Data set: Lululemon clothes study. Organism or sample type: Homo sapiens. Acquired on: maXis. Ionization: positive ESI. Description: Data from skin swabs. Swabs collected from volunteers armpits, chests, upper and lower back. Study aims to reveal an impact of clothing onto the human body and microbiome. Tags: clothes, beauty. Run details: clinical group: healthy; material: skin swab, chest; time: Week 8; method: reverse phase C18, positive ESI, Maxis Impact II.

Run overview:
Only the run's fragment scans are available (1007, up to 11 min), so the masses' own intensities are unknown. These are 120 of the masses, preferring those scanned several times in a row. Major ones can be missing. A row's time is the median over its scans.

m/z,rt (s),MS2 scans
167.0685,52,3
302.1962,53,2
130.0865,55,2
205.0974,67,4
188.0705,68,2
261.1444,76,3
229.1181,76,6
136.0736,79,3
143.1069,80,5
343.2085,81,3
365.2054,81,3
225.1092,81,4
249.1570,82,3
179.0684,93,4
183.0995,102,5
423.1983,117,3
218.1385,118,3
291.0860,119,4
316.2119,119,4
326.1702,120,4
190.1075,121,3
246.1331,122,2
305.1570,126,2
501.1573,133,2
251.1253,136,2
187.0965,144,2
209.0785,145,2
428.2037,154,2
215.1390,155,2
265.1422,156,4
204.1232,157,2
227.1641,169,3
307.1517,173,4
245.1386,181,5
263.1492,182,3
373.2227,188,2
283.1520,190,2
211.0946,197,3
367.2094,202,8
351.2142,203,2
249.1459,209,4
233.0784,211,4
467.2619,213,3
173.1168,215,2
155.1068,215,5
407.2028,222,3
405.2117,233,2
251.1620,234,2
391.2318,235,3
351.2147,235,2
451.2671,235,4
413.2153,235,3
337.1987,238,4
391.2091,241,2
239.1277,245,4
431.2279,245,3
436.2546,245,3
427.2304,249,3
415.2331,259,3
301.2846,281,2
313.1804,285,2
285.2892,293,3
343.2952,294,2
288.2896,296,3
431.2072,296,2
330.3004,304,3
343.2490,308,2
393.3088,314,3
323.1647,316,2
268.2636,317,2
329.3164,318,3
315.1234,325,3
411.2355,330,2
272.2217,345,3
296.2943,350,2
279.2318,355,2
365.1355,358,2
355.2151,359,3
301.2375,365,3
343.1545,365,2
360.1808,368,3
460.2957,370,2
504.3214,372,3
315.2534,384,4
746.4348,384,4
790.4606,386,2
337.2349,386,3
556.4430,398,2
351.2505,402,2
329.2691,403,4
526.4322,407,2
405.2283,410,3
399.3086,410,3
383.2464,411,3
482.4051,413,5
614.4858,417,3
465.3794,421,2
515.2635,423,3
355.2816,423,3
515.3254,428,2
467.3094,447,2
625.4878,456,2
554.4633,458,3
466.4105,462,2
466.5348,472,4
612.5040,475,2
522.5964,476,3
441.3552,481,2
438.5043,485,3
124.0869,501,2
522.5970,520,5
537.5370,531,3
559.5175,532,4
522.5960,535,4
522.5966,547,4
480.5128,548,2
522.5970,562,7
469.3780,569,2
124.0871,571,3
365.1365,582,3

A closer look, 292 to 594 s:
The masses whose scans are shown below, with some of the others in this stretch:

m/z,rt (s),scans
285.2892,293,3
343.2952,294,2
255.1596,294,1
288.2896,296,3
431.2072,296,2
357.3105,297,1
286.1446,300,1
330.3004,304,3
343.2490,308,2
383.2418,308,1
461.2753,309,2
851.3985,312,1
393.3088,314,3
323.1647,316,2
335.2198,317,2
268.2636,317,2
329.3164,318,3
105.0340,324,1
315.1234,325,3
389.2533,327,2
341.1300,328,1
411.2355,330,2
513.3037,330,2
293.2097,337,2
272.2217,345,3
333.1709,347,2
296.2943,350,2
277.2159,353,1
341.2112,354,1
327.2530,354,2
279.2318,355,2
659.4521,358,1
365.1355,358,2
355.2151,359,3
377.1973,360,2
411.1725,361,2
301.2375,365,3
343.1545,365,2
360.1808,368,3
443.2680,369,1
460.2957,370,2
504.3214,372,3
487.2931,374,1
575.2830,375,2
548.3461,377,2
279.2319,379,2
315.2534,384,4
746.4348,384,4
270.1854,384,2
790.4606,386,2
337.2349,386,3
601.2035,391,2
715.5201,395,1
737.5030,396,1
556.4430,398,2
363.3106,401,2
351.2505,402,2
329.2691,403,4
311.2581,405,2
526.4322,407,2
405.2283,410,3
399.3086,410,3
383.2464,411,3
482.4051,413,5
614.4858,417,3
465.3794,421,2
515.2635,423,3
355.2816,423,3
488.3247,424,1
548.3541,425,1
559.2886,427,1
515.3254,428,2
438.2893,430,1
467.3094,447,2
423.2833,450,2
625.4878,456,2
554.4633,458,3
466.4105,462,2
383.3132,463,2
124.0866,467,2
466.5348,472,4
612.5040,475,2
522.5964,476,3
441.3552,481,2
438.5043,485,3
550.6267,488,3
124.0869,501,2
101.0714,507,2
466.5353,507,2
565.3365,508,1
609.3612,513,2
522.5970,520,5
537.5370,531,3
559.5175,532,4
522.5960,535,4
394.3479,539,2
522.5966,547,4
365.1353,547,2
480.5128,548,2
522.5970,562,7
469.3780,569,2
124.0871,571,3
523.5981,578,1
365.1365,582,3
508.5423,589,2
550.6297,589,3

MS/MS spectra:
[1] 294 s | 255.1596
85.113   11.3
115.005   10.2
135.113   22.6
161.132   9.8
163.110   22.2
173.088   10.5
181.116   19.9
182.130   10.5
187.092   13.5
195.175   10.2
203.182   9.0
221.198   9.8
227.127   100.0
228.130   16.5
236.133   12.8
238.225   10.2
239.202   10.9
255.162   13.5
Mass differences fit C2H4 to 227.127. C14H23O4+; most likely C14H22O4 as [M+H]+. No structure assigned. This scan alone may not settle the call.

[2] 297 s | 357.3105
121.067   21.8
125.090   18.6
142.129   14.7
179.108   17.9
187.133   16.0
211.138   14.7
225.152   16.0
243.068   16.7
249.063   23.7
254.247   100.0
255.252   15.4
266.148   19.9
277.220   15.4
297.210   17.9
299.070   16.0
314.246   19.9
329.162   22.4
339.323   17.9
Ion formula probably C20H41N2O3+. This scan alone may not settle the call. Some main peaks are unassigned, so the spectrum may be mixed.

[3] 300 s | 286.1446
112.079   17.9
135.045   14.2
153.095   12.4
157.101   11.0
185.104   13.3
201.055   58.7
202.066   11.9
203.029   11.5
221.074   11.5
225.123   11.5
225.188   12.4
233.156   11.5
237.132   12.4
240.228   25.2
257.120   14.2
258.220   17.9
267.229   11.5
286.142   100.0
Mass differences fit C5H7NO3 to 157.101. Assigned product ions: 201.055 C12H9O3+, 135.045 C8H7O2+. C17H20NO3+; most likely C17H19NO3 as [M+H]+. No structure assigned.

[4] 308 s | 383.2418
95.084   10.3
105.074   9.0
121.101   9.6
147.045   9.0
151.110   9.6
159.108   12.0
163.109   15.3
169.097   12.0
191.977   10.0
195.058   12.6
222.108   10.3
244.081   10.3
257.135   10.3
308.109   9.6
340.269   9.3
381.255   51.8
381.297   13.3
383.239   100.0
No confident formula. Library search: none.

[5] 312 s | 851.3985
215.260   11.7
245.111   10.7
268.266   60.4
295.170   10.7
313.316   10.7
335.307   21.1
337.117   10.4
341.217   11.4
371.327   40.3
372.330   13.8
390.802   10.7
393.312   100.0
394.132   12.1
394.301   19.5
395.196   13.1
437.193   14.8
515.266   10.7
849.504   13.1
Ion formula probably C48H60NaO12+. This scan alone may not settle the call.

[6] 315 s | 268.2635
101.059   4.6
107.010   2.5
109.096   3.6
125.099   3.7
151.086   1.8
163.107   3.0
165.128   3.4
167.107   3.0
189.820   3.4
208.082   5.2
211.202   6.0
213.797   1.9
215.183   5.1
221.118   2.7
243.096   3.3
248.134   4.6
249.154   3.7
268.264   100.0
Ion formula probably C17H34NO+. This scan alone may not settle the call.

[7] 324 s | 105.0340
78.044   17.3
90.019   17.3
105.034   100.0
Ion formula probably C7H5O+. Possibly formed in the source.

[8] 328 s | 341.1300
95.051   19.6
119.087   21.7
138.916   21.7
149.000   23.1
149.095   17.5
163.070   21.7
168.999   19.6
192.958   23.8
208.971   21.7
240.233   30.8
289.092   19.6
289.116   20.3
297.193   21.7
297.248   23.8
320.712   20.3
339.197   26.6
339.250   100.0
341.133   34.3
Fragments with one fitting formula: 95.051 C6H7O+. No confident formula. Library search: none.

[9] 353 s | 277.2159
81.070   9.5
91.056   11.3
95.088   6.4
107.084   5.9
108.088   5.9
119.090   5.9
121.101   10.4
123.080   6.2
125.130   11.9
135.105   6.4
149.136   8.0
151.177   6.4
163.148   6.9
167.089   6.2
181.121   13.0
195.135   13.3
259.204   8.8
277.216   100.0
Mass differences fit H2O to 259.204. Fragment formulas: 181.121 C11H17O2+, 121.101 C9H13+, 91.056 C7H7+, 81.070 C6H9+. Ion formula probably C18H29O2+.

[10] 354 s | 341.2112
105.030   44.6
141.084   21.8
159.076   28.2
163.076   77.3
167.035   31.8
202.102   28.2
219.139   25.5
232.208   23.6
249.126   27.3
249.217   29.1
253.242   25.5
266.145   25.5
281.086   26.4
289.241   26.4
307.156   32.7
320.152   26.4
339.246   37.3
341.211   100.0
Ion formula probably C22H29O3+. This scan alone may not settle the call. Some main peaks are unassigned, so the spectrum may be mixed.

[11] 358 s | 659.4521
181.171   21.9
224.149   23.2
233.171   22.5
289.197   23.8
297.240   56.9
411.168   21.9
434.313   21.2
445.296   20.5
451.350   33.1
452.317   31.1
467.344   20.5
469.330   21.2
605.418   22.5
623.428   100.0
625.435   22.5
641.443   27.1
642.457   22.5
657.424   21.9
Mass differences fit H2O to 641.443, 2 H2O to 623.428, 3 H2O to 605.418. No confident formula. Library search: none.

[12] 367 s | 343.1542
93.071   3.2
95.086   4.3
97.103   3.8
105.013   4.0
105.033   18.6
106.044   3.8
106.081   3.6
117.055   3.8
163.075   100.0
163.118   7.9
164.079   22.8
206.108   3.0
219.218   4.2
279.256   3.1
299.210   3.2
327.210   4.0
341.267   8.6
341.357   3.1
Likely Di(propylene glycol) dibenzoate, CC(COCC(C)OC(=O)c1ccccc1)OC(=O)c1ccccc1 or a close isomer (C20H22O5, [M+H]+). This scan alone may not settle the call.
Chance of each structure for C20H22O5 [M+H]+: Di(propylene glycol) dibenzoate, CC(COCC(C)OC(=O)c1ccccc1)OC(=O)c1ccccc1 (0.44) | 3-(3-benzoyloxypropoxy)propyl benzoate, O=C(OCCCOCCCOC(=O)c1ccccc1)c1ccccc1 (0.08) | 2-(2-benzoyloxypropoxy)propyl benzoate, CC(COC(=O)c1ccccc1)OCC(C)OC(=O)c1ccccc1 (0.07) | not listed (0.41)

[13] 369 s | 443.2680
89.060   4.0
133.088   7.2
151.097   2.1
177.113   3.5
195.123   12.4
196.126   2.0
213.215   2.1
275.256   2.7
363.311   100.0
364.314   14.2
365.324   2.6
Mass differences fit SO3 to 363.311. Fragments: 363.311 C20H43O5+, 195.123 C8H19O5+. Likely CCCCCCCCCCCCOCCOCCOCCOCCOS(=O)(=O)O or a close isomer (C20H42O8S, [M+H]+). Likely class: Organic sulfuric acids and derivatives.

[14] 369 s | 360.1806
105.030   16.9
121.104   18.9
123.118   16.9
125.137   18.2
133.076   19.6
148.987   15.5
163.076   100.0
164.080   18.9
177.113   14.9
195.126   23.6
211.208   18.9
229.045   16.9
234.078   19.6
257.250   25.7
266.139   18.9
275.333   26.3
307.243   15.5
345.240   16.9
Comes out with scan 12, and the two masses fit one molecule, C20H22O5, as [M+H]+ there and [M+NH4]+ here. That would make the ion C20H26NO5+.

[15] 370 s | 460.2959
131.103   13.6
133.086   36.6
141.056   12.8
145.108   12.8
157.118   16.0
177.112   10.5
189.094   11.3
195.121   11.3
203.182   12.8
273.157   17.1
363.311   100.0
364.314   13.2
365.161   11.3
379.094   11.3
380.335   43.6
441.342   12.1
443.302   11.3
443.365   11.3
Appears at about the same time as scan 13, and the two masses fit one molecule, C20H42O8S, as [M+H]+ there and [M+NH4]+ here. Tentatively CCCCCCCCCCCCOCCOCCOCCOCCOS(=O)(=O)O or a related isomer (C20H42O8S, [M+NH4]+). Likely class: Organic sulfuric acids and derivatives. This scan alone may not settle the call.

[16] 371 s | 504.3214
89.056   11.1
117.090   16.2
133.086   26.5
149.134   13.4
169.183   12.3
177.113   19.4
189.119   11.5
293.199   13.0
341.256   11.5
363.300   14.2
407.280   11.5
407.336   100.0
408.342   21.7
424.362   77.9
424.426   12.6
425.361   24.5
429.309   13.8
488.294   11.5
Tentatively C12-alkyl-5-ethoxy-sulfate, CCCCCCCCCCCCOCCOCCOCCOCCOCCOS(=O)(=O)O or a related isomer (C22H46O9S, [M+NH4]+). This scan alone may not settle the call.

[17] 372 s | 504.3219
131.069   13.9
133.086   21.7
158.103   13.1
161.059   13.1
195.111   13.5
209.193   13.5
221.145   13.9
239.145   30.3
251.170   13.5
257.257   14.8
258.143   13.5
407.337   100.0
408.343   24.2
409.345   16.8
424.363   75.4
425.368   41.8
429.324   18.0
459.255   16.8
Ion formula probably C22H50NO9S+. This scan alone may not settle the call.

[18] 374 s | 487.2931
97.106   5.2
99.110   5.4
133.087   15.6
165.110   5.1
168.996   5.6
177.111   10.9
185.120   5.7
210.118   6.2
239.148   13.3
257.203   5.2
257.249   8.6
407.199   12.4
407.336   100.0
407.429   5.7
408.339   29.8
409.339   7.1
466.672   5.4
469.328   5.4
Appears at about the same time as scan 16, and together they fit one molecule, C22H46O9S, as [M+NH4]+ there and [M+H]+ here. Mass differences fit SO3 to 407.336. Likely C12-alkyl-5-ethoxy-sulfate, CCCCCCCCCCCCOCCOCCOCCOCCOCCOS(=O)(=O)O or a close isomer (C22H46O9S, [M+H]+). Likely class: Organic sulfuric acids and derivatives. This scan alone may not settle the call.

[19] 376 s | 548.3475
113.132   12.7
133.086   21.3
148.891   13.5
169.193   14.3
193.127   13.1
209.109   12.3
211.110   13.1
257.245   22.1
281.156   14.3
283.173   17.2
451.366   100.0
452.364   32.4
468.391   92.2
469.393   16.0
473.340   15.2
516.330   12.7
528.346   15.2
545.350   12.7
Ion formula probably C24H54NO10S+. This scan alone may not settle the call.

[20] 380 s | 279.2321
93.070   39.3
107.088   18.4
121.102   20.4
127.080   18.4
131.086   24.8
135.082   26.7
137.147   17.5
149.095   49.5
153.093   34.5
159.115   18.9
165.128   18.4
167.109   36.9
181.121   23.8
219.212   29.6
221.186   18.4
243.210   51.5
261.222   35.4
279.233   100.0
Mass differences fit H2O to 261.222, 2 H2O to 243.210, C2H4O2 to 219.212. Ion formula C18H31O2+; adduct and structure open.

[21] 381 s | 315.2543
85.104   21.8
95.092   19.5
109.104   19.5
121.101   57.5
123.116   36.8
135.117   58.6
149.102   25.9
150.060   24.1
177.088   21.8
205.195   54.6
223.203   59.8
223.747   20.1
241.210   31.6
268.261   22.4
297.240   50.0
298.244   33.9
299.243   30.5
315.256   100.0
Ion formula probably C18H35O4+. Some main peaks are unassigned, so the spectrum may be mixed.

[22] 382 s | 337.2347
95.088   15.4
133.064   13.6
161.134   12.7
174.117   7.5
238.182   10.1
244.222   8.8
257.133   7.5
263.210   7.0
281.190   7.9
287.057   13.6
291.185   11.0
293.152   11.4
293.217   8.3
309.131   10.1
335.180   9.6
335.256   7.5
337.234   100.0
Ion formula C18H34NaO4+; adduct and structure open. Another ion of the same compound would help confirm this.

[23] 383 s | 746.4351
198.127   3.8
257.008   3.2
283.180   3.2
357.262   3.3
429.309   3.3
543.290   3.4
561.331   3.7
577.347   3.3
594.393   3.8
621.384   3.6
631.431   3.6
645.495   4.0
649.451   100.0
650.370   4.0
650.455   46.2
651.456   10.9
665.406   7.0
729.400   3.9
Tentative formulas, best first: C34H68NO14S+, score 0.11. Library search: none.

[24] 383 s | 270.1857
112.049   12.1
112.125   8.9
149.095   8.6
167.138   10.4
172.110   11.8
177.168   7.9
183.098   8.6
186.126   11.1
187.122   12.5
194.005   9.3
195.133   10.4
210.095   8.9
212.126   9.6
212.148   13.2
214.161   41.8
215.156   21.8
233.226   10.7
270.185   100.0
Ion formula probably C18H24NO+.

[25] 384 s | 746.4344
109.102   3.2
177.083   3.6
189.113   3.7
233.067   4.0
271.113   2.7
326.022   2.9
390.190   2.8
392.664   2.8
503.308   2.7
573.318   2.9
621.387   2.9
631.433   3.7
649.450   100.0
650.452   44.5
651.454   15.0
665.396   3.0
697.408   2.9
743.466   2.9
Tentative formulas, best first: C34H68NO14S+, score 0.12. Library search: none.

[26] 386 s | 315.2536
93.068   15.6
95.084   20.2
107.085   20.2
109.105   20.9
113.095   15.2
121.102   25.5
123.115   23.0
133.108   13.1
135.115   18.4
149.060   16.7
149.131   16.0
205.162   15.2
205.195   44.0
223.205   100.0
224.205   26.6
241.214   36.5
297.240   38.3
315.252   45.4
C18H35O4+; most likely C18H34O4 as [M+H]+. No structure assigned. Likely class: Glycerolipids.

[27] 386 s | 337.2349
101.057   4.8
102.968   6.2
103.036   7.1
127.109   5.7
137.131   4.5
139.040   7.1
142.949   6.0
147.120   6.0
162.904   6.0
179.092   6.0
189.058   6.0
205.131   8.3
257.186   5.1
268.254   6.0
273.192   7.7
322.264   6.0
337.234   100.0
Appears at about the same time as scan 26, and together they fit one molecule, C18H34O4, as [M+H]+ there and [M+Na]+ here. That would make the ion C18H34NaO4+.

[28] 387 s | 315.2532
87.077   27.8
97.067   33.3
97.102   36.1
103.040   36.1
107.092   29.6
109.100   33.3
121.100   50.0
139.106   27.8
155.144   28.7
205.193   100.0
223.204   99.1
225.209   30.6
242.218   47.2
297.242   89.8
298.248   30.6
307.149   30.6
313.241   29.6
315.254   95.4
Mass differences fit H2O to 297.242. Tentatively the lipid MG 15:1 (C18H34O4, [M+H]+).

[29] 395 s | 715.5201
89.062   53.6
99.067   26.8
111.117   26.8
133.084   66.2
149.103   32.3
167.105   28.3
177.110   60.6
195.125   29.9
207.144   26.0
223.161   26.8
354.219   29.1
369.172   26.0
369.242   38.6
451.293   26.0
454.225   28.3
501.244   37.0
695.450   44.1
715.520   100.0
Ion formula probably C36H75O13+. This scan alone may not settle the call. Some main peaks are unassigned, so the spectrum may be mixed.

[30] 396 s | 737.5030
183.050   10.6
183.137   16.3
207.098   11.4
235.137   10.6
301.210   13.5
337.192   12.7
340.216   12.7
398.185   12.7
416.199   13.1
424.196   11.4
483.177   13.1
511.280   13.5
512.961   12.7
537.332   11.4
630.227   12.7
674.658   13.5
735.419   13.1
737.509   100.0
Ion formula probably C36H74NaO13+. Another ion of the same compound would help confirm this.

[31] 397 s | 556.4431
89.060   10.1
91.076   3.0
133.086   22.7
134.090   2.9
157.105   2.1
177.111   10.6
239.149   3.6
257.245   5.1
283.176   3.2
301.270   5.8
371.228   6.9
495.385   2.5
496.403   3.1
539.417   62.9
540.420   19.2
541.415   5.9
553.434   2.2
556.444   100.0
Mass differences fit NH3 to 539.417. Tentatively Octaethylene glycol monododecyl ether, CCCCCCCCCCCCOCCOCCOCCOCCOCCOCCOCCOCCO or a related isomer (C28H58O9, [M+NH4]+).

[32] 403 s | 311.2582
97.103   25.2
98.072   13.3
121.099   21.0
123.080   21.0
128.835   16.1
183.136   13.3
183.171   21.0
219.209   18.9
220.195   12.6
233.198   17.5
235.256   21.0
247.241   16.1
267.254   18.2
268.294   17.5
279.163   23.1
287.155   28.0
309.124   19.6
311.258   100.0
Mass differences fit CH2O2 + H2O to 247.241. Ion formula probably C19H35O3+. This scan alone may not settle the call.

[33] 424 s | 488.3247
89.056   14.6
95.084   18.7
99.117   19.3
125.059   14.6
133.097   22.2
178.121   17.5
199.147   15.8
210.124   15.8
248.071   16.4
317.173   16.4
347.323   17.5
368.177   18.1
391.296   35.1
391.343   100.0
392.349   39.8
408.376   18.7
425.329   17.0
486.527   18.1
Ion formula probably C22H50NO8S+. Another ion of the same compound would help confirm this.

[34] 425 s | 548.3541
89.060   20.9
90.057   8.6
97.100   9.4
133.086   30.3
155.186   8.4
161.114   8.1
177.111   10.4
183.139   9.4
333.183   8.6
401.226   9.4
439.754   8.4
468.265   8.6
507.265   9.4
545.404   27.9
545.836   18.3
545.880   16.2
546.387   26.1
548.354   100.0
Fragments with one fitting formula: 97.100 C7H13+, 90.057 C3H8NO2+, 89.060 C4H9O2+. No confident formula. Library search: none.

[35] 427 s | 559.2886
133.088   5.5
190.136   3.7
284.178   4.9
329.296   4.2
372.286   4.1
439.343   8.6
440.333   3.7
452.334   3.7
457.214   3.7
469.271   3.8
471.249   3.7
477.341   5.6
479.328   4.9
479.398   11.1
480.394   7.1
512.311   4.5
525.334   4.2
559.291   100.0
No confident formula. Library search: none.

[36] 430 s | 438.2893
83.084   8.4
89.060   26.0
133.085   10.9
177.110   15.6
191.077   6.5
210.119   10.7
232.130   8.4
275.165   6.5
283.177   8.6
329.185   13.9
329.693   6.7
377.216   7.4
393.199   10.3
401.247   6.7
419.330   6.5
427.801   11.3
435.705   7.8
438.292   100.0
Fragments with one fitting formula: 89.060 C4H9O2+, 83.084 C6H11+. No confident formula. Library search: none.

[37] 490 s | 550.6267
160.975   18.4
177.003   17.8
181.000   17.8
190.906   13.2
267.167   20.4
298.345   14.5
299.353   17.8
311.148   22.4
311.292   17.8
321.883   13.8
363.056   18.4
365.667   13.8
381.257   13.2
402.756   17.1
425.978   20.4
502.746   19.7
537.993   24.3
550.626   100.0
Ion formula probably C38H80N+. Some main peaks are unassigned, so the spectrum may be mixed.

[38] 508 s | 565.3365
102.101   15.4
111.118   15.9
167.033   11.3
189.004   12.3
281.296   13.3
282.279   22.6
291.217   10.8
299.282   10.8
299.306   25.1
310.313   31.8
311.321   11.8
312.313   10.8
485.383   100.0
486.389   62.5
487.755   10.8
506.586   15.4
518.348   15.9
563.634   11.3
Mass differences fit SO3 to 485.383. Fragments with one fitting formula: 111.118 C8H15+, 102.101 C4H12N3+. No confident formula. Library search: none.

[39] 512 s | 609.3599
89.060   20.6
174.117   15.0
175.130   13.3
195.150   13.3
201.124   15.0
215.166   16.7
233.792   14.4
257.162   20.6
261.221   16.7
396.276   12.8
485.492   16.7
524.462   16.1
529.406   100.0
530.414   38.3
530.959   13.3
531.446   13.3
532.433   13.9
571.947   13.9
Mass differences fit SO3 to 529.406. Fragments with one fitting formula: 89.060 C4H9O2+. No confident formula. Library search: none.

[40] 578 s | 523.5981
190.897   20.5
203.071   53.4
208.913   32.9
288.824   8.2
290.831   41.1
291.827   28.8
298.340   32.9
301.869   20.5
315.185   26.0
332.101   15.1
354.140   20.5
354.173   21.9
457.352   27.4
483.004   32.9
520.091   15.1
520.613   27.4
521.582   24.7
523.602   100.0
Ion formula probably C36H76N+. What was isolated is the M+1 isotope of that ion.

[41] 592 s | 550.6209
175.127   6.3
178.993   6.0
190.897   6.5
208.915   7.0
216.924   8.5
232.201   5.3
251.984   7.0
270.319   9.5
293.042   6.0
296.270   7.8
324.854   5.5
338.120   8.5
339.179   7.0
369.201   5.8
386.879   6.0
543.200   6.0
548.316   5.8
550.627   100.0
Ion formula probably C38H80N+. This scan alone may not settle the call.

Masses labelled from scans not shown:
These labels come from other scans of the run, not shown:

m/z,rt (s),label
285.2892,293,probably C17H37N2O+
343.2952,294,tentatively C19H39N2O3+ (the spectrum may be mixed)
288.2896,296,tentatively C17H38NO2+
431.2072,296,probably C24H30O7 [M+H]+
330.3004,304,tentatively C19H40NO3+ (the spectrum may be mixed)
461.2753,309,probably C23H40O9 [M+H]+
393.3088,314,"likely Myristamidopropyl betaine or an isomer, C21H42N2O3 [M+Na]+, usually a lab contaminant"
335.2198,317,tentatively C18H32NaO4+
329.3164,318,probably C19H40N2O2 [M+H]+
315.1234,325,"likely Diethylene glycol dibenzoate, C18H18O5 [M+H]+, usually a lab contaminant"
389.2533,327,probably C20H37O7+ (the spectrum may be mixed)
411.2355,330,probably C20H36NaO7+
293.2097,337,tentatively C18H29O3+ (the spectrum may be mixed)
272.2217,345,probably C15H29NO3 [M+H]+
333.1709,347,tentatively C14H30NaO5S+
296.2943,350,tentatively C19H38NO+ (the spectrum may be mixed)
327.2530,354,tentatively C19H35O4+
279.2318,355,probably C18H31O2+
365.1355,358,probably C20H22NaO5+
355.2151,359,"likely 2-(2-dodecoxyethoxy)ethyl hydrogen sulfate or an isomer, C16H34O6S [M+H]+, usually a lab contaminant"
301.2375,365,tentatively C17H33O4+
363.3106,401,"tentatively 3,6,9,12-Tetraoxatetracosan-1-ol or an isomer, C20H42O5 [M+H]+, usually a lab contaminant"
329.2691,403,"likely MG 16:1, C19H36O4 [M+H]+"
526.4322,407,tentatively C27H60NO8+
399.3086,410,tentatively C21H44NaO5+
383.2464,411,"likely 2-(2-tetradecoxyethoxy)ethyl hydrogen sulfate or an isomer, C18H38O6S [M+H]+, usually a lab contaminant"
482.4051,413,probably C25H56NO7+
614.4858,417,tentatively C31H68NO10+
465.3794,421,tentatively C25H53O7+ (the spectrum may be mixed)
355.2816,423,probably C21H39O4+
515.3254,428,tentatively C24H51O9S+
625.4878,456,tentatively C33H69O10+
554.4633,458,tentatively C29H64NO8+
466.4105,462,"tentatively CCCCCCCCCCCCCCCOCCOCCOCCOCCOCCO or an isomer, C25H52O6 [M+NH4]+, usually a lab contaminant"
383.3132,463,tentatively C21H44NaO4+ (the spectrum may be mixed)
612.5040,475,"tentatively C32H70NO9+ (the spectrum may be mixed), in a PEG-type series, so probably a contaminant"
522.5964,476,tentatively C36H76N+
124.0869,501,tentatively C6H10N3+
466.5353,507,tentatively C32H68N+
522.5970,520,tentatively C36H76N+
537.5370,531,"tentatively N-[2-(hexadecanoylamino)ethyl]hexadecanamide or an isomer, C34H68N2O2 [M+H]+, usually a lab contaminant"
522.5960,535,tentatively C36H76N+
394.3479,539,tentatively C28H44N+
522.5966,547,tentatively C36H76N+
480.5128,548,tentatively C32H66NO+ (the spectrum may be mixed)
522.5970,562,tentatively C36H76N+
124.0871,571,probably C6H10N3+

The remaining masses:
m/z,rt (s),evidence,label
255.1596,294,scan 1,probably C14H22O4 [M+H]+
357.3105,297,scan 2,tentatively C20H41N2O3+ (the spectrum may be mixed)
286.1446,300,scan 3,probably C17H19NO3 [M+H]+
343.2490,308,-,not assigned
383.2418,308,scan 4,not assigned
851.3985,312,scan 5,tentatively C48H60NaO12+
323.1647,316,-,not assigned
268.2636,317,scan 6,tentatively C17H34NO+
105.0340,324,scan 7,tentatively C7H5O+
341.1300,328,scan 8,not assigned
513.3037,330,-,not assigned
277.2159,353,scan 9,tentatively C18H29O2+
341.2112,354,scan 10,tentatively C22H29O3+ (the spectrum may be mixed)
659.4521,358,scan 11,not assigned
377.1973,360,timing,"probably [M+Na]+ of the molecule that gives 355.2151 (likely 2-(2-dodecoxyethoxy)ethyl hydrogen sulfate or an isomer), usually a lab contaminant"
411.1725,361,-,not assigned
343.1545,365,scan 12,"likely Di(propylene glycol) dibenzoate or an isomer, C20H22O5 [M+H]+, usually a lab contaminant"
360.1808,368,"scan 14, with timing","probably [M+NH4]+ of the molecule that gives 343.1545 (likely Di(propylene glycol) dibenzoate or an isomer), usually a lab contaminant"
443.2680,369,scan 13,"likely CCCCCCCCCCCCOCCOCCOCCOCCOS(=O)(=O)O or an isomer, C20H42O8S [M+H]+, usually a lab contaminant"
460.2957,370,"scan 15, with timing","probably [M+NH4]+ of the molecule that gives 443.2680 (likely CCCCCCCCCCCCOCCOCCOCCOCCOS(=O)(=O)O or an isomer), usually a lab contaminant"
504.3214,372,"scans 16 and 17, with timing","probably [M+NH4]+ of the molecule that gives 487.2931 (likely C12-alkyl-5-ethoxy-sulfate or an isomer), usually a lab contaminant"
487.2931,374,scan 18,"likely C12-alkyl-5-ethoxy-sulfate or an isomer, C22H46O9S [M+H]+, usually a lab contaminant"
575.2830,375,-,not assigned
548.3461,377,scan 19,"tentatively C24H54NO10S+, in a PEG-type series, so probably a contaminant"
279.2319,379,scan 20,probably C18H31O2+
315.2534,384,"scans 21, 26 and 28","tentatively MG 15:1, C18H34O4 [M+H]+"
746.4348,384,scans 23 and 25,not assigned
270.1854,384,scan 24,tentatively C18H24NO+
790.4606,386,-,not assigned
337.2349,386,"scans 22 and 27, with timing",probably [M+Na]+ of the molecule that gives 315.2534 (tentatively MG 15:1)
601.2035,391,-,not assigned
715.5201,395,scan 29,tentatively C36H75O13+ (the spectrum may be mixed)
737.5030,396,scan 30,tentatively C36H74NaO13+
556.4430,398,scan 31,"tentatively Octaethylene glycol monododecyl ether or an isomer, C28H58O9 [M+NH4]+, usually a lab contaminant"
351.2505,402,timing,probably [M+Na]+ of the molecule that gives 329.2691 (likely MG 16:1)
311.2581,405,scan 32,tentatively C19H35O3+
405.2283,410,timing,"probably [M+Na]+ of the molecule that gives 383.2464 (C18H38O6S), usually a lab contaminant"
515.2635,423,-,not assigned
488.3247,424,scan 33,tentatively C22H50NO8S+
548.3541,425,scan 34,not assigned
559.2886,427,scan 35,not assigned
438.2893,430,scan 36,not assigned
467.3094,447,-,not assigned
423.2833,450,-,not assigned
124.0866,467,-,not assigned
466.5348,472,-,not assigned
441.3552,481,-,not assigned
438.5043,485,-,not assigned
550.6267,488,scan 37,tentatively C38H80N+ (the spectrum may be mixed)
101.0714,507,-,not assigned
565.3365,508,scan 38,not assigned
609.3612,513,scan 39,not assigned
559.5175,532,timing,"probably [M+Na]+ of the molecule that gives 537.5370 (tentatively N-[2-(hexadecanoylamino)ethyl]hexadecanamide or an isomer), usually a lab contaminant"
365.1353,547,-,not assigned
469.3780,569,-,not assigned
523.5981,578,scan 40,perhaps an isotope peak of C36H76N+
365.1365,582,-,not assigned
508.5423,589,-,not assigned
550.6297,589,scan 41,tentatively C38H80N+

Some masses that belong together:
- At 359 s, 2 masses probably come from one molecule, likely 2-(2-dodecoxyethoxy)ethyl hydrogen sulfate or an isomer (C16H34O6S), usually a lab contaminant: 355.2151 [M+H]+ and 377.1973 [M+Na]+.
- At 365 s, 2 masses probably come from one molecule, likely Di(propylene glycol) dibenzoate or an isomer (C20H22O5), usually a lab contaminant: 343.1545 [M+H]+ and 360.1808 [M+NH4]+.
- At 369 s, 2 masses probably come from one molecule, likely CCCCCCCCCCCCOCCOCCOCCOCCOS(=O)(=O)O or an isomer (C20H42O8S), usually a lab contaminant: 443.2680 [M+H]+ and 460.2957 [M+NH4]+.
- At 374 s, 2 masses probably come from one molecule, likely C12-alkyl-5-ethoxy-sulfate or an isomer (C22H46O9S), usually a lab contaminant: 487.2931 [M+H]+ and 504.3214 [M+NH4]+.
- At 384 s, 2 masses probably come from one molecule, tentatively MG 15:1 (C18H34O4): 315.2534 [M+H]+ and 337.2349 [M+Na]+.
- At 403 s, 2 masses probably come from one molecule, likely MG 16:1 (C19H36O4): 329.2691 [M+H]+ and 351.2505 [M+Na]+.
- At 411 s, 2 masses probably come from one molecule, likely 2-(2-tetradecoxyethoxy)ethyl hydrogen sulfate or an isomer (C18H38O6S), usually a lab contaminant: 383.2464 [M+H]+ and 405.2283 [M+Na]+.
- At 531 s, 2 masses probably come from one molecule, tentatively N-[2-(hexadecanoylamino)ethyl]hexadecanamide or an isomer (C34H68N2O2), usually a lab contaminant: 537.5370 [M+H]+ and 559.5175 [M+Na]+.